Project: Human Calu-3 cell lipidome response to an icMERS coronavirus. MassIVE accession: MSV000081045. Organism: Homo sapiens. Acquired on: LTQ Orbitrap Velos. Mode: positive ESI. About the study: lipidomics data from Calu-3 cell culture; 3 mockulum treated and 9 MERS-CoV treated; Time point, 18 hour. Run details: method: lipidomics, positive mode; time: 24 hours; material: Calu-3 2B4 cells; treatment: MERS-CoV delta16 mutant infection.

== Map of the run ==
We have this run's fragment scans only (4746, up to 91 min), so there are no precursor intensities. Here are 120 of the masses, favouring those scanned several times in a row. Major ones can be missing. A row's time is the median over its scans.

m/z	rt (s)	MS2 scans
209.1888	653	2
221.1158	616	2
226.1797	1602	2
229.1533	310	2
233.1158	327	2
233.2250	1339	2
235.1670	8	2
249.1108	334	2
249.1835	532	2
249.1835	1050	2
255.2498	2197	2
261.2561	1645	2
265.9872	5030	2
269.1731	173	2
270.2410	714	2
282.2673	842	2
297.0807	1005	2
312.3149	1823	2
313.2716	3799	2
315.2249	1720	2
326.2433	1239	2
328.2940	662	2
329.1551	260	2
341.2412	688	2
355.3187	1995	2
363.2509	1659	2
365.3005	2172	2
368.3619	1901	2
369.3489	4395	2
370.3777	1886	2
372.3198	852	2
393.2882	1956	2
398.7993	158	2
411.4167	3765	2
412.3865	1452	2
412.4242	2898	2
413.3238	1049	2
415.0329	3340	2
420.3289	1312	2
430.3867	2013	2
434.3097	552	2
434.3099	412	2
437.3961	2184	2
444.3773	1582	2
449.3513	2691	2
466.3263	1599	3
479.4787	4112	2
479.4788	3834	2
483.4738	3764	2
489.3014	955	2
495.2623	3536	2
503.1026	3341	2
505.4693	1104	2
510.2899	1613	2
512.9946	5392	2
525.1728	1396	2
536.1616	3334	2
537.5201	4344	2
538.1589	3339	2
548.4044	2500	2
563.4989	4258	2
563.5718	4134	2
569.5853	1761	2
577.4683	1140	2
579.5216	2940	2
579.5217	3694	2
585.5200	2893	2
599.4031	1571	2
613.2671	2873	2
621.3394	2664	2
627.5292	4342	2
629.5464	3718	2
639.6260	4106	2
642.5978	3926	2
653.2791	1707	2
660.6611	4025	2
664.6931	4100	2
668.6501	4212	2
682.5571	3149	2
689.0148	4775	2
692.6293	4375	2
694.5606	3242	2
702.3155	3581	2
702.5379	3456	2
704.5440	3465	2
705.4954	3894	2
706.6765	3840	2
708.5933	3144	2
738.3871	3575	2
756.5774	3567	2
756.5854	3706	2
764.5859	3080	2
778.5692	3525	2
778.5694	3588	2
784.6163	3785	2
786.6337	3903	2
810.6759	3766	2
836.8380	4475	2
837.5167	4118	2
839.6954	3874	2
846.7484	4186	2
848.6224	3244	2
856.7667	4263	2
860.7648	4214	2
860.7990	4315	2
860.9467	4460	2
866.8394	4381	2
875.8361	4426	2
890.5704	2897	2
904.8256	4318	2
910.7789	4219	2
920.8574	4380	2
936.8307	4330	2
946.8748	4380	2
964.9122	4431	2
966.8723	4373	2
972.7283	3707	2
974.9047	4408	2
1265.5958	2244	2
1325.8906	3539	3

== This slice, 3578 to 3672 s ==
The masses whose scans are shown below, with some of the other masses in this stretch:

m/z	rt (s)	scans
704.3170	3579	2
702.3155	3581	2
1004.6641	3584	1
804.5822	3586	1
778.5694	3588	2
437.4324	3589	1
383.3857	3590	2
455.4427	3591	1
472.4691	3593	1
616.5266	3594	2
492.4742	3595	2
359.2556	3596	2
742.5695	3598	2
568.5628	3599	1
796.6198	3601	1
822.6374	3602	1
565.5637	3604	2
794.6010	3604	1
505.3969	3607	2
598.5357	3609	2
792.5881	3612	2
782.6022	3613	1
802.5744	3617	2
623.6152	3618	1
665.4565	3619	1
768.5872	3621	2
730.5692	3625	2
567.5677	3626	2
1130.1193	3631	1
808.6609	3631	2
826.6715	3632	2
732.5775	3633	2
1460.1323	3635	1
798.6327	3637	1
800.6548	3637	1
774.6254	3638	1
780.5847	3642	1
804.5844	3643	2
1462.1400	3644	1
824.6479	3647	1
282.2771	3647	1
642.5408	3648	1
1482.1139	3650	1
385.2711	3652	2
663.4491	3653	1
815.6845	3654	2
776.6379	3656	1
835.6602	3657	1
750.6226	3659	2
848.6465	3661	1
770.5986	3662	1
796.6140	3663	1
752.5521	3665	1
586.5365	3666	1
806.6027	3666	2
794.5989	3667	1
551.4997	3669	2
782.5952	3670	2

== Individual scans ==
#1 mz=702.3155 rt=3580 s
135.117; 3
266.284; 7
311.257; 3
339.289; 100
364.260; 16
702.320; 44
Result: Candidate ion formulas, none certain: C39H45FN3O8+, score 0.84. Top candidate: [M+H]+ of C39H44FN3O8. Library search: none.

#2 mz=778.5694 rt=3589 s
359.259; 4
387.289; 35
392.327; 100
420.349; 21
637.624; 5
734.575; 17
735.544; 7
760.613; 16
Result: Best ion formula, uncertain: C45H81NO7P+. Confidence 0.71.

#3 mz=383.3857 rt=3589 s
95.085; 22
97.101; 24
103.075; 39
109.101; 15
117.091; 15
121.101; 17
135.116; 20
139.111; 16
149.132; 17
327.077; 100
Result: Ion C25H51O2+, likely [M+H]+ of C25H50O2; structure open. Confidence 0.87. Class: Fatty Acyls.
Structure candidates for C25H50O2 [M+H]+, most likely first: 38% Methyl tetracosanoate, CCCCCCCCCCCCCCCCCCCCCCCC(=O)OC; 62% something else

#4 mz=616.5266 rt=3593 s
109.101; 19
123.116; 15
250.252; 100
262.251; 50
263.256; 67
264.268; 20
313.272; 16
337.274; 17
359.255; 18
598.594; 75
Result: Best ion formula, uncertain: C39H70NO4+.

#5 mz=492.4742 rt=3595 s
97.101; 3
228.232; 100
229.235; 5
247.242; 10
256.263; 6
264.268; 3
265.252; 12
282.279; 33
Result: Ion C32H62NO2+, likely [M+H]+ of C32H61NO2; structure open. Confidence 0.80. Class: Fatty Acyls.
Structure candidates for C32H61NO2 [M+H]+, most likely first: 20% CCCCCCCCC=CCCCCCCCC(=O)NC(=O)CCCCCCCCCCCCC (in silico); 80% something else

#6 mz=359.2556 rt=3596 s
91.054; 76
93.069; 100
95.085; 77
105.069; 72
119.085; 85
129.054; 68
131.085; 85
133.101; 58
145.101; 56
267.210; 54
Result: Level 3: related to FA 20:5, with +C3H4O (+56.0262 Da). Ion C23H35O3+, neutral C23H34O3. The formula is firmer than the structure.

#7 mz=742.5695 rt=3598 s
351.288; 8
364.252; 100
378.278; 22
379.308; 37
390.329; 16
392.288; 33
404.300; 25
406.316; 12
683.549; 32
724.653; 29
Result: Probably PC O-34:3, C42H80NO7P, as [M+H]+. Confidence 0.76.

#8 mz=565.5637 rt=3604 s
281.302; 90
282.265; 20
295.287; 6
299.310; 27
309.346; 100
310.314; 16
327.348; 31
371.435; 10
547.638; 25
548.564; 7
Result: The ion is C36H73N2O2+. This scan alone may not settle the call. Much of the strong signal is not assigned to this ion.

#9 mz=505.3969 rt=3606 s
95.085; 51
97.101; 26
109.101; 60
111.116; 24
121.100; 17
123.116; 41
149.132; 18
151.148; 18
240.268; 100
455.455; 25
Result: Best ion formula, uncertain: C30H53N2O4+. This scan alone may not settle the call. Confidence 0.71.

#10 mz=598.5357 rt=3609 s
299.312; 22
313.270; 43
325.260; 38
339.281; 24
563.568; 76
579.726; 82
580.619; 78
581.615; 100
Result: Best ion formula, uncertain: C36H72NO5+.

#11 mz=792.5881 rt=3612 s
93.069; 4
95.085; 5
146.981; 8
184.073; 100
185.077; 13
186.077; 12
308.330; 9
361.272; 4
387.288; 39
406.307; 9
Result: Best ion formula, uncertain: C46H83NO7P+. This scan alone may not settle the call. Confidence 0.72.

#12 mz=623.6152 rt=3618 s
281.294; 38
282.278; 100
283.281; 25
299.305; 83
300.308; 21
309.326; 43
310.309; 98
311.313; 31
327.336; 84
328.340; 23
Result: Best ion formula, uncertain: C38H79N4O2+. This scan alone may not settle the call. Confidence 0.72.
Structure candidates for C38H78N4O2 [M+H]+, most likely first: 27% CCCCCCCCCCCCCCCC(=O)NCCNCCNCCNC(=O)CCCCCCCCCCCCCCC; 73% something else

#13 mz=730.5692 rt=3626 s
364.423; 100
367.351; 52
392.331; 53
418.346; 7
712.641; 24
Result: Best ion formula, uncertain: C41H81NO7P+. Much of the strong signal is not assigned to this ion.

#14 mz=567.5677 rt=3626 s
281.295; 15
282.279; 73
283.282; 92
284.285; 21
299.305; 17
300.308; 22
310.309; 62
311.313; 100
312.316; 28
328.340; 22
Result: The ion is C36H73N2O2+. What was isolated is the M+2 isotope of that ion.

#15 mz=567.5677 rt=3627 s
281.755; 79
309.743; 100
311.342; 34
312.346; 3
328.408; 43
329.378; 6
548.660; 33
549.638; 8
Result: Likely inorganic or metal-containing ion. Confidence 0.65.

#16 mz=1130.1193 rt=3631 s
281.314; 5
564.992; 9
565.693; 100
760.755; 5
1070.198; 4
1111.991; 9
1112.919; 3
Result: Best ion formula, uncertain: C72H145N4O4+. This ion alone may not settle the call. Much of the strong signal is not assigned to this ion.

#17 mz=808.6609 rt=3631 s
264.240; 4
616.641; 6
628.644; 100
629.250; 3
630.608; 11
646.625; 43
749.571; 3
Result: The ion is C48H90NO8+. This scan alone may not settle the call.

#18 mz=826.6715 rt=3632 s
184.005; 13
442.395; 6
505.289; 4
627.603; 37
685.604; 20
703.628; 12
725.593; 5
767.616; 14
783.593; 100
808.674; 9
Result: Best ion formula, uncertain: C48H92NO9+. Much of the strong signal is not assigned to this ion.

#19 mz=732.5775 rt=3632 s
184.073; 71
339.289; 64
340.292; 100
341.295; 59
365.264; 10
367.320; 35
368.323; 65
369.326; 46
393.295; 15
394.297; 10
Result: No formula scored well. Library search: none.

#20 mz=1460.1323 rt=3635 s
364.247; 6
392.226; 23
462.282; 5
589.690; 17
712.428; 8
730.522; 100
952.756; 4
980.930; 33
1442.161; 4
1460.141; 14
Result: Best ion formula, uncertain: C82H161N2O14P2+. This ion alone may not settle the call. Much of the strong signal is not assigned to this ion.

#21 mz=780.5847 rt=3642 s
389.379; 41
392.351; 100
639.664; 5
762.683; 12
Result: Best ion formula, uncertain: C45H83NO7P+. This scan alone may not settle the call. Confidence 0.70.

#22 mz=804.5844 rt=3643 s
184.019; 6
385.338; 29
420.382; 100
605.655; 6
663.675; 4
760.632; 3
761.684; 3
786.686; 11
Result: The ion is C47H83NO7P+. Confidence 0.98. Class: Glycerophospholipids. This scan alone may not settle the call.

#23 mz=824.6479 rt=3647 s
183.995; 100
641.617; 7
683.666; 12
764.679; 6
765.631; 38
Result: Best ion formula, uncertain: C48H91NO7P+.

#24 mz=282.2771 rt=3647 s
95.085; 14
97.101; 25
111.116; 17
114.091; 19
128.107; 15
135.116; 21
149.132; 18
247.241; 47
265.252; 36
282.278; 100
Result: C18H35NO, seen as [M+H]+: FA 18:1 amide. Class: fatty acid amide.

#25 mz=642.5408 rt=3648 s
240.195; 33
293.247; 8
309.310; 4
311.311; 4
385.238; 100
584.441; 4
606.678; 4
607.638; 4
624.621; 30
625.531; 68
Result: Best ion formula, uncertain: C41H72NO4+. Much of the strong signal is not assigned to this ion.

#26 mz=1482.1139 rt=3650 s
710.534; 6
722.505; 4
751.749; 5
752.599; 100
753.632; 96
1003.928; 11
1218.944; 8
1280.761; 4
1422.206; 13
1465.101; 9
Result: Best ion formula, uncertain: C82H160N2NaO14P2+. This ion alone may not settle the call. Much of the strong signal is not assigned to this ion.

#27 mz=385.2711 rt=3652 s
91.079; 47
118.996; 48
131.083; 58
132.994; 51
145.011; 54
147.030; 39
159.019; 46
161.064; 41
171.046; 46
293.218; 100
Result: The ion is C25H37O3+. This scan alone may not settle the call. Much of the strong signal is not assigned to this ion.

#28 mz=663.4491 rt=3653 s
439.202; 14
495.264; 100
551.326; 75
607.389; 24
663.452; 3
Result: Losses from the precursor: C4H8 to 607.389. [M+H]+ of C42H63O4P; probably Tris(2,4-di-tert-butylphenyl)phosphate, CC(C)(C)c1ccc(OP(=O)(Oc2ccc(C(C)(C)C)cc2C(C)(C)C)Oc2ccc(C(C)(C)C)cc2C(C)(C)C)c(C(C)(C)C)c1 or a near isomer. Confidence 0.75. Class: Organic phosphoric acids and derivatives.
Structure candidates for C42H63O4P [M+H]+, most likely first: 40% Tris(2,4-di-tert-butylphenyl)phosphate, CC(C)(C)c1ccc(OP(=O)(Oc2ccc(C(C)(C)C)cc2C(C)(C)C)Oc2ccc(C(C)(C)C)cc2C(C)(C)C)c(C(C)(C)C)c1; 4% tris(3,5-ditert-butylphenyl) phosphate, CC(C)(C)c1cc(OP(=O)(Oc2cc(C(C)(C)C)cc(C(C)(C)C)c2)Oc2cc(C(C)(C)C)cc(C(C)(C)C)c2)cc(C(C)(C)C)c1; 56% something else

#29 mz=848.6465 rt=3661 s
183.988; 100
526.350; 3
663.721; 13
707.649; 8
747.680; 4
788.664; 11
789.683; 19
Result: The ion is C50H91NO7P+. This scan alone may not settle the call.

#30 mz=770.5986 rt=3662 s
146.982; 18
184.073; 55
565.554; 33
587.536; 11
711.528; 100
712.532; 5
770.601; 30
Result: Losses from the precursor: C3H9N to 711.528. Best ion formula, uncertain: C42H86NNaO7P+. Confidence 0.81. Class: Glycerophospholipids.

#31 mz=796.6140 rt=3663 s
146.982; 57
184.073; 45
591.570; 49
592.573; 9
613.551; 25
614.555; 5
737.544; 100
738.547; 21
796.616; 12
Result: Losses from the precursor: C3H9N to 737.544. Best ion formula, uncertain: C44H88NNaO7P+. Confidence 0.80. Class: Glycerophospholipids.

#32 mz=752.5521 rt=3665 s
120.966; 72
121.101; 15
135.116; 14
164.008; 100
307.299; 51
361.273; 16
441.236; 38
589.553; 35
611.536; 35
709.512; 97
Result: Losses from the precursor: C2H8NO4P to 611.536. Best ion formula, uncertain: C41H80NNaO7P+. This ion alone may not settle the call. Confidence 0.59.

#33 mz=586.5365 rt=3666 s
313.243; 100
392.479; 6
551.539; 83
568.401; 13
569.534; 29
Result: The ion is C35H72NO5+. This scan alone may not settle the call. Much of the strong signal is not assigned to this ion.

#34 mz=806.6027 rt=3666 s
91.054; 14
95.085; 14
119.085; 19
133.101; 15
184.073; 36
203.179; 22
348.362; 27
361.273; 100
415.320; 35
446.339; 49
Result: The ion is C47H85NO7P+. Confidence 0.97. Class: Glycerophospholipids.

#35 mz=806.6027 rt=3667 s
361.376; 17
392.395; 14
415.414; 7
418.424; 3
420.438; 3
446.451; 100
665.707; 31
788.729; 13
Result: The ion is C47H85NO7P+. This scan alone may not settle the call.

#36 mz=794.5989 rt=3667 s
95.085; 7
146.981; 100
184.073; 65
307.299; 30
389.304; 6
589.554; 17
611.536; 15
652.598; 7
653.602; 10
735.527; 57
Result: Losses from the precursor: C3H9N to 735.527. Tentatively the lipid PC O-36:2 (C44H86NO7P, [M+Na]+). Confidence 0.66.

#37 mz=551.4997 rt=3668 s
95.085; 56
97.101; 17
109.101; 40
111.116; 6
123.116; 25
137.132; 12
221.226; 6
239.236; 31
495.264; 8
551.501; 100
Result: The ion is C35H67O4+. Confidence 1.00. Class: Glycerolipids.

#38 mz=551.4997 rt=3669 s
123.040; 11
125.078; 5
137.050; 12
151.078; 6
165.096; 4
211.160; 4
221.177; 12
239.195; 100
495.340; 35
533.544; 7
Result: Best ion formula, uncertain: C35H67O4+. This scan alone may not settle the call.

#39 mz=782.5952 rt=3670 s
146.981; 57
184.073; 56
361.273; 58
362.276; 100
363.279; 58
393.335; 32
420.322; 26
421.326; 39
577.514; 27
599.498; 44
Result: No formula scored well. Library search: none.

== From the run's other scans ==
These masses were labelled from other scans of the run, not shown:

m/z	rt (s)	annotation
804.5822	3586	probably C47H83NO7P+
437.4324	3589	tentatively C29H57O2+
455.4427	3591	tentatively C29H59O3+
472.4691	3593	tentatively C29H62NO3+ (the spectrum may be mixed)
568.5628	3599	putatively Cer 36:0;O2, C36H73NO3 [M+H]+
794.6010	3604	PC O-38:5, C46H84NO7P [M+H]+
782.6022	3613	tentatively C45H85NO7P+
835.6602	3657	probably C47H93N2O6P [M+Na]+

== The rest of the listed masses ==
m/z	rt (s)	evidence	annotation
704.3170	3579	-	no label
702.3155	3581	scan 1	no label
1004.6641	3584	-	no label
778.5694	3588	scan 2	tentatively C45H81NO7P+
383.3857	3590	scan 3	probably C25H50O2 [M+H]+
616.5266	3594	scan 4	tentatively C39H70NO4+
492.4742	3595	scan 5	probably C32H61NO2 [M+H]+
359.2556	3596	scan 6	C23H35O3+
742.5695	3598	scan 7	likely PC O-34:3, C42H80NO7P [M+H]+
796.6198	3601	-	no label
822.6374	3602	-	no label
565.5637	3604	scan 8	probably C36H73N2O2+ (the spectrum may be mixed)
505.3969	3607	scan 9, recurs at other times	tentatively C30H53N2O4+ (perhaps background, or a peak's tail)
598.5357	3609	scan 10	tentatively C36H72NO5+
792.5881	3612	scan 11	tentatively C46H83NO7P+
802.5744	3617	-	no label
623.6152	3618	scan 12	tentatively C38H79N4O2+
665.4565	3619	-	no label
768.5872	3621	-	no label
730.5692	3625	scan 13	tentatively C41H81NO7P+ (the spectrum may be mixed)
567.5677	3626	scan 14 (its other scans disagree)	perhaps an isotope peak of C36H73N2O2+
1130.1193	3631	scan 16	tentatively C72H145N4O4+ (the spectrum may be mixed)
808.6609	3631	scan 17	probably C48H90NO8+
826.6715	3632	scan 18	tentatively C48H92NO9+ (the spectrum may be mixed)
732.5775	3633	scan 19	no label
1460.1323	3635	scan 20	tentatively C82H161N2O14P2+ (the spectrum may be mixed)
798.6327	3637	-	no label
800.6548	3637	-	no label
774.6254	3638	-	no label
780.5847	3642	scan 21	tentatively C45H83NO7P+
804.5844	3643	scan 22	probably C47H83NO7P+
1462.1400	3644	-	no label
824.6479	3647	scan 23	tentatively C48H91NO7P+
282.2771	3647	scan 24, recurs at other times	putatively FA 18:1 amide, C18H35NO [M+H]+, usually a lab contaminant (perhaps background, or a peak's tail)
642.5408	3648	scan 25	tentatively C41H72NO4+ (the spectrum may be mixed)
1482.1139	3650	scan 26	tentatively C82H160N2NaO14P2+ (the spectrum may be mixed)
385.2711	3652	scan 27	probably C25H37O3+ (the spectrum may be mixed)
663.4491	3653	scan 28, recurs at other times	likely Tris(2,4-di-tert-butylphenyl)phosphate or an isomer, C42H63O4P [M+H]+, usually a lab contaminant (perhaps background, or a peak's tail)
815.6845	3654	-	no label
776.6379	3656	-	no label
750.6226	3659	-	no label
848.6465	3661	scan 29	probably C50H91NO7P+
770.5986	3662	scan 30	tentatively C42H86NNaO7P+
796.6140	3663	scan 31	tentatively C44H88NNaO7P+
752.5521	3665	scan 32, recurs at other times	tentatively C41H80NNaO7P+ (perhaps background, or a peak's tail)
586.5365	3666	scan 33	probably C35H72NO5+ (the spectrum may be mixed)
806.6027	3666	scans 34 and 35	C47H85NO7P+
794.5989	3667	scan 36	tentatively PC O-36:2, C44H86NO7P [M+Na]+
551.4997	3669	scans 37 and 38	C35H67O4+
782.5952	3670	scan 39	no label